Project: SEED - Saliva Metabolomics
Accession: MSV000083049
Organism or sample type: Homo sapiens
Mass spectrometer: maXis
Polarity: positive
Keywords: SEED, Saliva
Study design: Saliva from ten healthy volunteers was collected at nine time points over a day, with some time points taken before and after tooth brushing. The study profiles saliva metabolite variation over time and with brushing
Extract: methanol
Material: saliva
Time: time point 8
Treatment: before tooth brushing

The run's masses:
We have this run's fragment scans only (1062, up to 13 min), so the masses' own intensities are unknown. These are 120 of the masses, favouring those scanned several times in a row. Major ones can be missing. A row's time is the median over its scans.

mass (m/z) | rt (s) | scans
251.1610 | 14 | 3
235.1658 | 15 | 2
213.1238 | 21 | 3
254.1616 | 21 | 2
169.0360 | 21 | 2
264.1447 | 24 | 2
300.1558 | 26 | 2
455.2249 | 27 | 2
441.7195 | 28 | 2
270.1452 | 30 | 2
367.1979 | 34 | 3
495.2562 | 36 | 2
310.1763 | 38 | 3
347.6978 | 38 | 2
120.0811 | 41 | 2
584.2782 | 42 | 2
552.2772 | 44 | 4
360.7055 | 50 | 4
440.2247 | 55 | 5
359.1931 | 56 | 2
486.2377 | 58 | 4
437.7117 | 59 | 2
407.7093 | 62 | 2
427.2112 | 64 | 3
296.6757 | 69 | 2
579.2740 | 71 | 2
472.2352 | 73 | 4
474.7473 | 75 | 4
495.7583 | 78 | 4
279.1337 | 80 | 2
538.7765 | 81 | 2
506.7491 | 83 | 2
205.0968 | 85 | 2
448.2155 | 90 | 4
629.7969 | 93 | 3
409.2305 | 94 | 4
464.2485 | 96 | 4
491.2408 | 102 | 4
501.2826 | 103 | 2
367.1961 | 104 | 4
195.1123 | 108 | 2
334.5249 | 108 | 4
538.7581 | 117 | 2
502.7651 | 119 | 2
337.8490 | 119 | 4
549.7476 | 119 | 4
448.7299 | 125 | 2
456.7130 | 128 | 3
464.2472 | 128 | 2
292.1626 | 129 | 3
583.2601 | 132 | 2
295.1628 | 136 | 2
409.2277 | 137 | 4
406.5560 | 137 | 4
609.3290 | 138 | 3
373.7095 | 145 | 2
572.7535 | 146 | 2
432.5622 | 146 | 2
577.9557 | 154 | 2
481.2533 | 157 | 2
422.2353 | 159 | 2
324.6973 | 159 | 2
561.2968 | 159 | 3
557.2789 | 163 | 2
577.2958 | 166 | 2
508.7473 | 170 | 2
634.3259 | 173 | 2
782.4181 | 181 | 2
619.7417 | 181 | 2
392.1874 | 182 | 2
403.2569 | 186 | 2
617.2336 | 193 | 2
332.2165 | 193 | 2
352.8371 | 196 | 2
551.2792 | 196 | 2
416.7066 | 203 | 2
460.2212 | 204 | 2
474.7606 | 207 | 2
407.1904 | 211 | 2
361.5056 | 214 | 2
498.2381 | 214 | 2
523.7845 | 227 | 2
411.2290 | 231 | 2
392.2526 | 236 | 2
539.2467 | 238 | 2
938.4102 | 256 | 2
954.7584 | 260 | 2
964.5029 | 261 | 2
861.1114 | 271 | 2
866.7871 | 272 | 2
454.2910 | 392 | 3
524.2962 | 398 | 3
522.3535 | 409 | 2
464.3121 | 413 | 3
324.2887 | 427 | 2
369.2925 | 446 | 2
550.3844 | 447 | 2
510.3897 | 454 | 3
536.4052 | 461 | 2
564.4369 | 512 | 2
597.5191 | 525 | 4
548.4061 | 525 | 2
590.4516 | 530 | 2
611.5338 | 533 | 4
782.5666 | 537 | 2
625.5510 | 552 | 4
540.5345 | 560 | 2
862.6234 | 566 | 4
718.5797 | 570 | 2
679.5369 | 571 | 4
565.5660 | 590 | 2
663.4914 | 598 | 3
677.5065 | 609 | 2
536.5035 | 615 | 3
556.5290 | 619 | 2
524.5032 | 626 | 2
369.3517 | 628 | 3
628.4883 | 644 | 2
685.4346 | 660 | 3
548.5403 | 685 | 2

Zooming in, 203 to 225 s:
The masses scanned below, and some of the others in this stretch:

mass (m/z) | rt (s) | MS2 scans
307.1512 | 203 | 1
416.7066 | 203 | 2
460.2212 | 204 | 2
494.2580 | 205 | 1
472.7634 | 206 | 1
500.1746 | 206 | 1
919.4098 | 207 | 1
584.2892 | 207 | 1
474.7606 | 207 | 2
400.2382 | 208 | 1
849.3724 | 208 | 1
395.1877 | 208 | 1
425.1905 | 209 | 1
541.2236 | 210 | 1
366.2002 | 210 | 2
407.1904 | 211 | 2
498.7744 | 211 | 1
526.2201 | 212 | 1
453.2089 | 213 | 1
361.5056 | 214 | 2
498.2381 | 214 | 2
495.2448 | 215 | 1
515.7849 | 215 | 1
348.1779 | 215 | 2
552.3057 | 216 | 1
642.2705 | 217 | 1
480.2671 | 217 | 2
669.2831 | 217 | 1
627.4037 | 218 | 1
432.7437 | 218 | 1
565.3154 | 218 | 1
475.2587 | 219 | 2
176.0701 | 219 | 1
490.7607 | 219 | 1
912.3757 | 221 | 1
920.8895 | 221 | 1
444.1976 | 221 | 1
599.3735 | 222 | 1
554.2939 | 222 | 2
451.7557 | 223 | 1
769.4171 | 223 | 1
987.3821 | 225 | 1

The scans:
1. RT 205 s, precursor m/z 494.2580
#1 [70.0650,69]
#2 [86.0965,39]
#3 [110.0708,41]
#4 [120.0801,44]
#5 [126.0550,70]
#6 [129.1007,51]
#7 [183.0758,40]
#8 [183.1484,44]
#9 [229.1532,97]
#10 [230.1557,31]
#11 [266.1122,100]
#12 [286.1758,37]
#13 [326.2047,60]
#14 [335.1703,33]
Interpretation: By mass alone: 86.0965 C5H12N+, 70.0650 C4H8N+. Commonly read as 86.0965 (leucine or isoleucine immonium), 70.0650 (proline immonium), though other structures fit.

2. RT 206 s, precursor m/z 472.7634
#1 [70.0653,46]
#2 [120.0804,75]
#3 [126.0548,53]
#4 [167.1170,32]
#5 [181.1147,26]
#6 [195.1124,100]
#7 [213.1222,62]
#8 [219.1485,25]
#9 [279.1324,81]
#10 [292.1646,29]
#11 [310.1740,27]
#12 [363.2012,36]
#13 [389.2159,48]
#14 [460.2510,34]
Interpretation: By mass alone: 120.0804 C8H10N+, 70.0653 C4H8N+. Commonly read as 120.0804 (phenylalanine immonium), 70.0653 (proline immonium), though other structures fit.

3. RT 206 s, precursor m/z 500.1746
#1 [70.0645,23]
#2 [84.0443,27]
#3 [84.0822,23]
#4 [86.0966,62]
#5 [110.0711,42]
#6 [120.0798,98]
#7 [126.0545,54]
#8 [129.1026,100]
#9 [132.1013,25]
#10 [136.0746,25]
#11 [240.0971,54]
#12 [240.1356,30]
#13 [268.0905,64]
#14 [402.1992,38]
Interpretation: Neutral losses: H3PO4 to 402.1992. By mass alone: 86.0966 C5H12N+, 84.0443 C4H6NO+, 70.0645 C4H8N+. Commonly read as 86.0966 (leucine or isoleucine immonium), 84.0443 (glutamate or glutamine fragment), 70.0645 (proline immonium), though other structures fit.

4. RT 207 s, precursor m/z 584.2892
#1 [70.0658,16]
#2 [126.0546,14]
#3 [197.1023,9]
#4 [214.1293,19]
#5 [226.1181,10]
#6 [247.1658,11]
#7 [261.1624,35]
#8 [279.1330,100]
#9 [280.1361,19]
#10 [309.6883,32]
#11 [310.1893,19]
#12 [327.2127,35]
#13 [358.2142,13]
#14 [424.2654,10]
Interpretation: By mass alone: 70.0658 C4H8N+. Commonly read as 70.0658 (proline immonium), though other structures fit.

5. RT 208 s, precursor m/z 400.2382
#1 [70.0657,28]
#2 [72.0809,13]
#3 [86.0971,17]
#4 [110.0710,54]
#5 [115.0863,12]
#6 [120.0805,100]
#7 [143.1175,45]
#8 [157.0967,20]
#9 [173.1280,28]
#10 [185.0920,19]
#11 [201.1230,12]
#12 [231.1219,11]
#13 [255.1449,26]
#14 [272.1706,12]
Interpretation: By mass alone: 120.0805 C8H10N+, 115.0863 C5H11N2O+, 86.0971 C5H12N+, 72.0809 C4H10N+, 70.0657 C4H8N+. Commonly read as 120.0805 (phenylalanine immonium), 86.0971 (leucine or isoleucine immonium), 70.0657 (proline immonium), though other structures fit.

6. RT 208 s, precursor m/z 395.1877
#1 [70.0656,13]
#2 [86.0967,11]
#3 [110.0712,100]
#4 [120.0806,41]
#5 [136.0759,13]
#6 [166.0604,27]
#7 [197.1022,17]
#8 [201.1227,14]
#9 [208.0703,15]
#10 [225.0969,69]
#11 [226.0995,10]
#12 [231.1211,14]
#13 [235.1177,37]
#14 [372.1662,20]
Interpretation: By mass alone: 120.0806 C8H10N+, 86.0967 C5H12N+, 70.0656 C4H8N+. Commonly read as 120.0806 (phenylalanine immonium), though other structures fit.

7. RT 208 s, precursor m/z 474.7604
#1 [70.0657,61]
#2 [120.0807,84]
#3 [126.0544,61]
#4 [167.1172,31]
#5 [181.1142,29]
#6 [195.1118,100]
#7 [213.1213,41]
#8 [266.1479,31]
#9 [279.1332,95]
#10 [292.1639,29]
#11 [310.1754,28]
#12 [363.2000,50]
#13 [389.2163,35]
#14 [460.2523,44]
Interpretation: By mass alone: 120.0807 C8H10N+, 70.0657 C4H8N+. Commonly read as 120.0807 (phenylalanine immonium), 70.0657 (proline immonium), though other structures fit.

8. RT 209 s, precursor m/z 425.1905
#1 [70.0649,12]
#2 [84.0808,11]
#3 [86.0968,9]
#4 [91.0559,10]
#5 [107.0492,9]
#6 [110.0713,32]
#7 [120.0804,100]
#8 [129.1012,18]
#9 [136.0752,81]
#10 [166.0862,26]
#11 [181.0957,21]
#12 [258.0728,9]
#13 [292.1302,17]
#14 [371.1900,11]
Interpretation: By mass alone: 120.0804 C8H10N+, 86.0968 C5H12N+, 84.0808 C5H10N+, 70.0649 C4H8N+. Commonly read as 120.0804 (phenylalanine immonium), though other structures fit.

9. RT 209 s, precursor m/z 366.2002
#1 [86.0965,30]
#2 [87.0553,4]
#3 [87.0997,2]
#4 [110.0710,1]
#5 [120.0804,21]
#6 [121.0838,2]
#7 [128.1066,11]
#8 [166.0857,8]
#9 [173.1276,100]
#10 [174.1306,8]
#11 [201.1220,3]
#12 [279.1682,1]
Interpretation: [M+H]+ of C18H27N3O5; a weak lead is Ser-Leu-Phe, CC(C)CC(NC(=O)C(N)CO)C(=O)NC(Cc1ccccc1)C(=O)O or something close to it. Estimated probability 0.53. Likely class: Polypeptides.
Possible structures for C18H27N3O5 [M+H]+ (probability): Ser-Leu-Phe, CC(C)CC(NC(=O)C(N)CO)C(=O)NC(Cc1ccccc1)C(=O)O (0.26) | Ser-Ile-Phe, CCC(C)C(NC(=O)C(N)CO)C(=O)NC(Cc1ccccc1)C(=O)O (0.07) | something else (0.67)
Fragment ions: m/z 86.0965 C5H12N+ | m/z 87.0553 C3H7N2O+ | m/z 120.0804 C8H10N+ | m/z 128.1066 C7H14NO+ | m/z 166.0857 C9H12NO2+ | m/z 173.1276 C8H17N2O2+

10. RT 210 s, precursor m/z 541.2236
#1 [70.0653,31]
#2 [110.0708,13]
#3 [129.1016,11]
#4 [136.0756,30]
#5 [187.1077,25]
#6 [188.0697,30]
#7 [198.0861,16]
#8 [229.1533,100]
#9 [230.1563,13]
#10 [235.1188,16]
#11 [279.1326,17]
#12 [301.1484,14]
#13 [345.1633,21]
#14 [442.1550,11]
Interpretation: By mass alone: 70.0653 C4H8N+. Commonly read as 70.0653 (proline immonium), though other structures fit.

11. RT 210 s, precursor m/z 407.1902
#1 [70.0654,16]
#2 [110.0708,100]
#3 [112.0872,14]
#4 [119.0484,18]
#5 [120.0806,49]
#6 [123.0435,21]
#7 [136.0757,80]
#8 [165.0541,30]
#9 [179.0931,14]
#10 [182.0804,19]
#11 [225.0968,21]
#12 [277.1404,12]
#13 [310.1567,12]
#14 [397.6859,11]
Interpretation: By mass alone: 120.0806 C8H10N+, 70.0654 C4H8N+. Commonly read as 120.0806 (phenylalanine immonium), 70.0654 (proline immonium), though other structures fit.

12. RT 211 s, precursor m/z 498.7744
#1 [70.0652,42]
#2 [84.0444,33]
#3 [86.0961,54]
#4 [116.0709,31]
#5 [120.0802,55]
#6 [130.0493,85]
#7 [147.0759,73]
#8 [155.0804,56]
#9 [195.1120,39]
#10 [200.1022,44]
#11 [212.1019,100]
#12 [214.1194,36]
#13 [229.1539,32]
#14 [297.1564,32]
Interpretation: By mass alone: 147.0759 C5H11N2O3+, 116.0709 C5H10NO2+, 86.0961 C5H12N+, 84.0444 C4H6NO+, 70.0652 C4H8N+. Commonly read as 86.0961 (leucine or isoleucine immonium), 84.0444 (glutamate or glutamine fragment), 70.0652 (proline immonium), though other structures fit.

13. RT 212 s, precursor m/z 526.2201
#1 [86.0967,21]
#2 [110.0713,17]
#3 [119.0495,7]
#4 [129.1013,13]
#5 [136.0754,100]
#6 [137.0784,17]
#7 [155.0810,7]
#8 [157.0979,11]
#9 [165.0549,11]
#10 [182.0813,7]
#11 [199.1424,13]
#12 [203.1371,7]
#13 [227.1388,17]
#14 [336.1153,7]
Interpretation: By mass alone: 86.0967 C5H12N+. Commonly read as 86.0967 (leucine or isoleucine immonium), though other structures fit.

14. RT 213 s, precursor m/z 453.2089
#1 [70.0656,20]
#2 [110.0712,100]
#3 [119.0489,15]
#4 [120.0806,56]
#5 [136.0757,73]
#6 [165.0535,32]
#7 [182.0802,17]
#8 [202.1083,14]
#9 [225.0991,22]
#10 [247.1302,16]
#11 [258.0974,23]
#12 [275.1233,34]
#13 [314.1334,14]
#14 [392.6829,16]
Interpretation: By mass alone: 120.0806 C8H10N+, 70.0656 C4H8N+. Commonly read as 120.0806 (phenylalanine immonium), 70.0656 (proline immonium), though other structures fit.

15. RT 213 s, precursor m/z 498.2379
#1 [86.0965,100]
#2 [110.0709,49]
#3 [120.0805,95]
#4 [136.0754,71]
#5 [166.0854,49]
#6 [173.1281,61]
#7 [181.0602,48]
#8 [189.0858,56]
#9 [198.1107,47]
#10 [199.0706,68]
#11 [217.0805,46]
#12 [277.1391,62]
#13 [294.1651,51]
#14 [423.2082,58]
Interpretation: Neutral losses: C2H5NO2 to 423.2082. By mass alone: 120.0805 C8H10N+, 86.0965 C5H12N+. Commonly read as 120.0805 (phenylalanine immonium), 86.0965 (leucine or isoleucine immonium), though other structures fit.

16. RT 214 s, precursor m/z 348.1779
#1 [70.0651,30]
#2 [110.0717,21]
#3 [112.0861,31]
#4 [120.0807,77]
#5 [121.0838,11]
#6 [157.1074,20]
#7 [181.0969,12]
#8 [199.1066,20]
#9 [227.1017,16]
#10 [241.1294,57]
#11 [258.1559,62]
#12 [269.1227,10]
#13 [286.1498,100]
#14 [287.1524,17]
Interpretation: By mass alone: 120.0807 C8H10N+, 70.0651 C4H8N+. Commonly read as 120.0807 (phenylalanine immonium), 70.0651 (proline immonium), though other structures fit.

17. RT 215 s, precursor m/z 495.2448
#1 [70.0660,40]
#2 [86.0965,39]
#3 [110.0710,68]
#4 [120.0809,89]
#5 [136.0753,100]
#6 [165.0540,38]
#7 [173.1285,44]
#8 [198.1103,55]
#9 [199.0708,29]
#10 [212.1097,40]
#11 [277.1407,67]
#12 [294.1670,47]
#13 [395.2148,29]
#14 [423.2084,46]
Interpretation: Ion C23H35N4O8+, likely [M+H]+ of C23H34N4O8; structure open. A better scan would help confirm this. Estimated probability 0.89.
Possible structures for C23H34N4O8 [M+H]+ (probability): CC(C)CC(NC(=O)C(CO)NC(=O)C(N)CCC(=O)O)C(=O)NC(Cc1ccccc1)C(=O)O (in silico) (0.16) | something else (0.84)
Fragment ions: m/z 70.0660 C4H8N+ | m/z 86.0965 C5H12N+ | m/z 110.0710 C5H8N3+ | m/z 120.0809 C8H10N+ | m/z 136.0753 C8H10NO+ | m/z 165.0540 C9H9O3+ | m/z 173.1285 C8H17N2O2+ | m/z 198.1103 C8H14N4O2+• | m/z 199.0708 C8H11N2O4+ | m/z 277.1407 C11H21N2O6+ | m/z 294.1670 C11H24N3O6+

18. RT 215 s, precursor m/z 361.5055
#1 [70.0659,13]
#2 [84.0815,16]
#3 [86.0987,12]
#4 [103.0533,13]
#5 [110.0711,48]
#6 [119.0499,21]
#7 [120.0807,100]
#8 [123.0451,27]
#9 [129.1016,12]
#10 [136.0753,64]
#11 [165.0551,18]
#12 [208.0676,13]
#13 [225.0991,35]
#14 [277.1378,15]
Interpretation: By mass alone: 123.0451 C7H7O2+, 120.0807 C8H10N+, 84.0815 C5H10N+, 70.0659 C4H8N+. Commonly read as 120.0807 (phenylalanine immonium), 84.0815 (lysine or pipecolate immonium), though other structures fit.

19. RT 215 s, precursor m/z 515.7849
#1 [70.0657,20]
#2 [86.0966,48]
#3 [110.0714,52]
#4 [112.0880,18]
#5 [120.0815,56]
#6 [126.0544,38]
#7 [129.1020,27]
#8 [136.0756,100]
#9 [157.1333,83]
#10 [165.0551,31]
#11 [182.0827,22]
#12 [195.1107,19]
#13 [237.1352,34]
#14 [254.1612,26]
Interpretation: By mass alone: 120.0815 C8H10N+, 86.0966 C5H12N+, 70.0657 C4H8N+. Commonly read as 120.0815 (phenylalanine immonium), 86.0966 (leucine or isoleucine immonium), 70.0657 (proline immonium), though other structures fit.

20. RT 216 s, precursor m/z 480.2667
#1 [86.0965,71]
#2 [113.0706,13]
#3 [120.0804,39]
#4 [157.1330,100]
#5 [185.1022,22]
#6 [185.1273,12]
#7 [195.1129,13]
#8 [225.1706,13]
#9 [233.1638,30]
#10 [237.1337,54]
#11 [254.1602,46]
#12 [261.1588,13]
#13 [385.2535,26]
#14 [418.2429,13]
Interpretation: By mass alone: 120.0804 C8H10N+, 113.0706 C5H9N2O+, 86.0965 C5H12N+. Commonly read as 120.0804 (phenylalanine immonium), 86.0965 (leucine or isoleucine immonium), though other structures fit.

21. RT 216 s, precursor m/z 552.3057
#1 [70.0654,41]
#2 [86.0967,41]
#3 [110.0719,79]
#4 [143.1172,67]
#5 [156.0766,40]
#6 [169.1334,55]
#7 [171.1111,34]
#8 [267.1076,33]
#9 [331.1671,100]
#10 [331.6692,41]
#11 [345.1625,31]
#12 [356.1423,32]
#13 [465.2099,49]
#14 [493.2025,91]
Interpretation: By mass alone: 86.0967 C5H12N+, 70.0654 C4H8N+. Commonly read as 86.0967 (leucine or isoleucine immonium), 70.0654 (proline immonium), though other structures fit.

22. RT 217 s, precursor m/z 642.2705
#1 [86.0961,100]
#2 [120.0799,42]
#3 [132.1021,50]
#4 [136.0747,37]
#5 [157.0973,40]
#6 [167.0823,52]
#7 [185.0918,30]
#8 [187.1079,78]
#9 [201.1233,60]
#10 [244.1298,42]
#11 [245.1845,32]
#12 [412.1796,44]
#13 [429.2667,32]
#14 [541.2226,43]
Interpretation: By mass alone: 86.0961 C5H12N+. Commonly read as 86.0961 (leucine or isoleucine immonium), though other structures fit.

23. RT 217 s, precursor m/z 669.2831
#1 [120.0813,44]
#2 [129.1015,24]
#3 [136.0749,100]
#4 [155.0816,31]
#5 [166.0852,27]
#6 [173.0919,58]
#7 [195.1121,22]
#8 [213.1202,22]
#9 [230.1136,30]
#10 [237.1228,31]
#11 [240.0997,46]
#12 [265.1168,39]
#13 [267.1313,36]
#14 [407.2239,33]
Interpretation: Best ion formula, uncertain: C32H41N6O10+. A better scan would help confirm this. Estimated probability 0.58.
Fragment ions: m/z 120.0813 C8H10N+ | m/z 129.1015 C6H13N2O+ | m/z 136.0749 C8H10NO+ | m/z 155.0816 C7H11N2O2+ | m/z 173.0919 C7H13N2O3+ | m/z 195.1121 C10H15N2O2+ | m/z 213.1202 C5H17N4O5+ | m/z 230.1136 C9H16N3O4+ | m/z 237.1228 C12H17N2O3+

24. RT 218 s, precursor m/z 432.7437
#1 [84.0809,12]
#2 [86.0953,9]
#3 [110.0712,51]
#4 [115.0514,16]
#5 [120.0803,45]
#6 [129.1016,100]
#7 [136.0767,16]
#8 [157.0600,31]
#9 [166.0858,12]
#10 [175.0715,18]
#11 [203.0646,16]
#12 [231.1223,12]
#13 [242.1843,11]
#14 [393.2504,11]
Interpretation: By mass alone: 136.0767 C8H10NO+, 120.0803 C8H10N+, 86.0953 C5H12N+, 84.0809 C5H10N+. Commonly read as 136.0767 (tyrosine immonium), 120.0803 (phenylalanine immonium), though other structures fit.

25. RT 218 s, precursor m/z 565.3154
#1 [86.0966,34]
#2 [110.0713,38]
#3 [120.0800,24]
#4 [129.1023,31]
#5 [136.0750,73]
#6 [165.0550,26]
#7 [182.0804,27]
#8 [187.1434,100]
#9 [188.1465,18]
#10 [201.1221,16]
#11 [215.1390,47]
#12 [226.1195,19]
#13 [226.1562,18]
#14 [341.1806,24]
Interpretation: Best ion formula, uncertain: C26H49N2O9S+. This spectrum alone may not be enough to confirm it. Estimated probability 0.57.
Fragment ions: m/z 86.0966 C5H12N+ | m/z 120.0800 C8H10N+ | m/z 129.1023 C6H13N2O+ | m/z 136.0750 C8H10NO+ | m/z 165.0550 C9H9O3+ | m/z 182.0804 C9H12NO3+ | m/z 187.1434 C9H19N2O2+ | m/z 201.1221 C9H17N2O3+ | m/z 215.1390 C10H19N2O3+ | m/z 226.1195 C12H18O4+•

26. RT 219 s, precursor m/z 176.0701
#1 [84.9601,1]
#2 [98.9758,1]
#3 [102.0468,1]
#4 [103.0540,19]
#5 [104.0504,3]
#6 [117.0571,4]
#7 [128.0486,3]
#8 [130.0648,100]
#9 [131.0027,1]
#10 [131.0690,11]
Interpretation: [M+H]+ of C10H9NO2, probably Indole-3-acetic acid, O=C(O)Cc1c[nH]c2ccccc12. Estimated probability 0.71. Likely class: Indoles and derivatives.
Possible structures for C10H9NO2 [M+H]+ (probability): Indole-3-acetic acid, O=C(O)Cc1c[nH]c2ccccc12 (0.71) | something else (0.29)
Fragment ions: m/z 103.0540 C8H7+ loss of C2H3NO2 | m/z 130.0648 C9H8N+ indolylmethyl (quinolinium)

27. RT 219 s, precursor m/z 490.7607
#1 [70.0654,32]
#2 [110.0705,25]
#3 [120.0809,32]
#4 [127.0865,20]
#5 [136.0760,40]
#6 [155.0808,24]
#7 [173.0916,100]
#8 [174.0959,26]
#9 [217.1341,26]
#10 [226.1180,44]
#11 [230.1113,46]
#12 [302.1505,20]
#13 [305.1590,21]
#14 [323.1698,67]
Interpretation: By mass alone: 120.0809 C8H10N+, 70.0654 C4H8N+. Commonly read as 120.0809 (phenylalanine immonium), 70.0654 (proline immonium), though other structures fit.

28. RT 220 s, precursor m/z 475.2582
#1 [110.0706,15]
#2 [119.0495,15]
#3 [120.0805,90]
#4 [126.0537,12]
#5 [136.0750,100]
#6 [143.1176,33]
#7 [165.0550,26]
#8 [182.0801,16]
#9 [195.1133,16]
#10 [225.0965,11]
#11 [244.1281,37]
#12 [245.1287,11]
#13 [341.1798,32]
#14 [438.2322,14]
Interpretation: By mass alone: 120.0805 C8H10N+. Commonly read as 120.0805 (phenylalanine immonium), though other structures fit.

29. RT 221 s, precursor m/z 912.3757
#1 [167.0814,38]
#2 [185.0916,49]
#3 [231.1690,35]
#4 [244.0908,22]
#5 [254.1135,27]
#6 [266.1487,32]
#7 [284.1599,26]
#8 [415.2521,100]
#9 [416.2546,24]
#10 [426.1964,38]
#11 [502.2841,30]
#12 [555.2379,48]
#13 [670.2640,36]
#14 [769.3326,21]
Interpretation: Unknown.

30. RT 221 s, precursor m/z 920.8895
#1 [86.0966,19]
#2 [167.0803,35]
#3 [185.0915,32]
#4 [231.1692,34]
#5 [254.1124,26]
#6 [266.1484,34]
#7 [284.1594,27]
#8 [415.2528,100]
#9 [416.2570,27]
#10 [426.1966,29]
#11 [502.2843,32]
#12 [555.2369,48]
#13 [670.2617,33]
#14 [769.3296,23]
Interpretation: By mass alone: 86.0966 C5H12N+. Commonly read as 86.0966 (leucine or isoleucine immonium), though other structures fit.

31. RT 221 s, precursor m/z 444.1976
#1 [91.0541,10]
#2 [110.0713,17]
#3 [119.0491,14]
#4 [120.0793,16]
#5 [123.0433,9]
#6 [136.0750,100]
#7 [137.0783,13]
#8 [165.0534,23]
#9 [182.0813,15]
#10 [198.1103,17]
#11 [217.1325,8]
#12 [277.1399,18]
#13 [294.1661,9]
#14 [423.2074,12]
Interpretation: By mass alone: 91.0541 C7H7+.

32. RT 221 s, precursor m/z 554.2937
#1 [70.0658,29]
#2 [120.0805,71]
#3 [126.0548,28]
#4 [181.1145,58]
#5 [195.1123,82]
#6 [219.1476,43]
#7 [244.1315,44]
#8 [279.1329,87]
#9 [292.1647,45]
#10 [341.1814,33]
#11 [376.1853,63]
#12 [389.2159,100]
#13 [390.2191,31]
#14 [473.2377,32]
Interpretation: By mass alone: 120.0805 C8H10N+, 70.0658 C4H8N+. Commonly read as 120.0805 (phenylalanine immonium), 70.0658 (proline immonium), though other structures fit.

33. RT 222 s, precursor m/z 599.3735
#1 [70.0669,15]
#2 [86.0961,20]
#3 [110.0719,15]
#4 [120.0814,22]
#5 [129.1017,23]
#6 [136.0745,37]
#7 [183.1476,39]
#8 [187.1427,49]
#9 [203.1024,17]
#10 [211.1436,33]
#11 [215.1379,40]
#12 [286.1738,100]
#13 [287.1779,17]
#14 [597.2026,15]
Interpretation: Ion C28H51N6O8+, likely [M+H]+ of C28H50N6O8; structure open. Estimated probability 0.75. Likely class: Polypeptides. A better scan would help confirm this.
Fragment ions: m/z 86.0961 C5H12N+ | m/z 110.0719 C5H8N3+ | m/z 120.0814 C8H10N+ | m/z 129.1017 C6H13N2O+ | m/z 211.1436 C11H19N2O2+ | m/z 286.1738 C8H24N5O6+

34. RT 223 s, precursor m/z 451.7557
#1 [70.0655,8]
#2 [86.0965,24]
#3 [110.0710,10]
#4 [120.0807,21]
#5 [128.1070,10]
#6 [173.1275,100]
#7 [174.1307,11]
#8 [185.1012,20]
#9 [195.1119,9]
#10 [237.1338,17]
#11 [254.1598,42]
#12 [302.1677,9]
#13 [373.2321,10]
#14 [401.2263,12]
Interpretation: By mass alone: 120.0807 C8H10N+, 86.0965 C5H12N+, 70.0655 C4H8N+. Commonly read as 120.0807 (phenylalanine immonium), 86.0965 (leucine or isoleucine immonium), though other structures fit.

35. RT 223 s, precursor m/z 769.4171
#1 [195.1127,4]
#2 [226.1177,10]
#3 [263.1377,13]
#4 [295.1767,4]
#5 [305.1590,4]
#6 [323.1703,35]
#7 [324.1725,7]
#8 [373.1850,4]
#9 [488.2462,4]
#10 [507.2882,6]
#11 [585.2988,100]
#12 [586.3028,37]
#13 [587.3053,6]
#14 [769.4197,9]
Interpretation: Ion C38H57N8O9+, likely [M+H]+ of C38H56N8O9; structure open. Estimated probability 0.79.
Possible structures for C38H56N8O9 [M+H]+ (probability): CCC(C)C(N)C(=O)NC(C)C(=O)N1CCCC1C(=O)N1CCCC1C(=O)NC(CCC(N)=O)C(=O)N1CCCC1C(=O)NC(Cc1ccccc1)C(=O)O (in silico) (0.14) | something else (0.86)
Fragment ions: m/z 195.1127 C10H15N2O2+ | m/z 226.1177 C10H16N3O3+ | m/z 769.4197 C38H57N8O9+ (precursor)

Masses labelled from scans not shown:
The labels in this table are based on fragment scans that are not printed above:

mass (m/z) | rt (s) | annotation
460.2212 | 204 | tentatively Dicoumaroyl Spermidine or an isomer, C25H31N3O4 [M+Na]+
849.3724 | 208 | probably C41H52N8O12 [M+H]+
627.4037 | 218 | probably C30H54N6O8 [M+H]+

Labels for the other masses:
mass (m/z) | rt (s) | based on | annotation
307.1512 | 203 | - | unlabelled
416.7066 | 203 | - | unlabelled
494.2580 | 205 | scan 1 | unlabelled
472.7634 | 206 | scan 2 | unlabelled
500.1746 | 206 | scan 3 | unlabelled
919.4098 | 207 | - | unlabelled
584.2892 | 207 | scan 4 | unlabelled
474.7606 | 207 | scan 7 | unlabelled
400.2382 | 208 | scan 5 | unlabelled
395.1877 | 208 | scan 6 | unlabelled
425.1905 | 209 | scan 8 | unlabelled
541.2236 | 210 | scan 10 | unlabelled
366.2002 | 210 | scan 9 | tentatively Ser-Leu-Phe or an isomer, C18H27N3O5 [M+H]+
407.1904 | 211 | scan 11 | unlabelled
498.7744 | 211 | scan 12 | unlabelled
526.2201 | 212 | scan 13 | unlabelled
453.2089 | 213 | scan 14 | unlabelled
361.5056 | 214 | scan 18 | unlabelled
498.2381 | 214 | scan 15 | unlabelled
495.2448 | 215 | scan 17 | probably C23H34N4O8 [M+H]+
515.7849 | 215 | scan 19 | unlabelled
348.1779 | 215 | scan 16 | unlabelled
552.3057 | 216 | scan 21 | unlabelled
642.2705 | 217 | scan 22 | unlabelled
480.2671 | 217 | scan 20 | unlabelled
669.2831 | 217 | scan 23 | tentatively C32H41N6O10+
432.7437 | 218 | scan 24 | unlabelled
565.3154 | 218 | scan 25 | tentatively C26H49N2O9S+
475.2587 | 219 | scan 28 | unlabelled
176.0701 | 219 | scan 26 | likely Indole-3-acetic acid, C10H9NO2 [M+H]+
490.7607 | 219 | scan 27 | unlabelled
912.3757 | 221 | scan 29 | unlabelled
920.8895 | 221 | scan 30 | unlabelled
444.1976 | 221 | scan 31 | unlabelled
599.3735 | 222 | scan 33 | probably C28H50N6O8 [M+H]+
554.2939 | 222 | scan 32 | unlabelled
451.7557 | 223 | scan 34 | unlabelled
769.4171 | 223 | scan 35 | probably C38H56N8O9 [M+H]+
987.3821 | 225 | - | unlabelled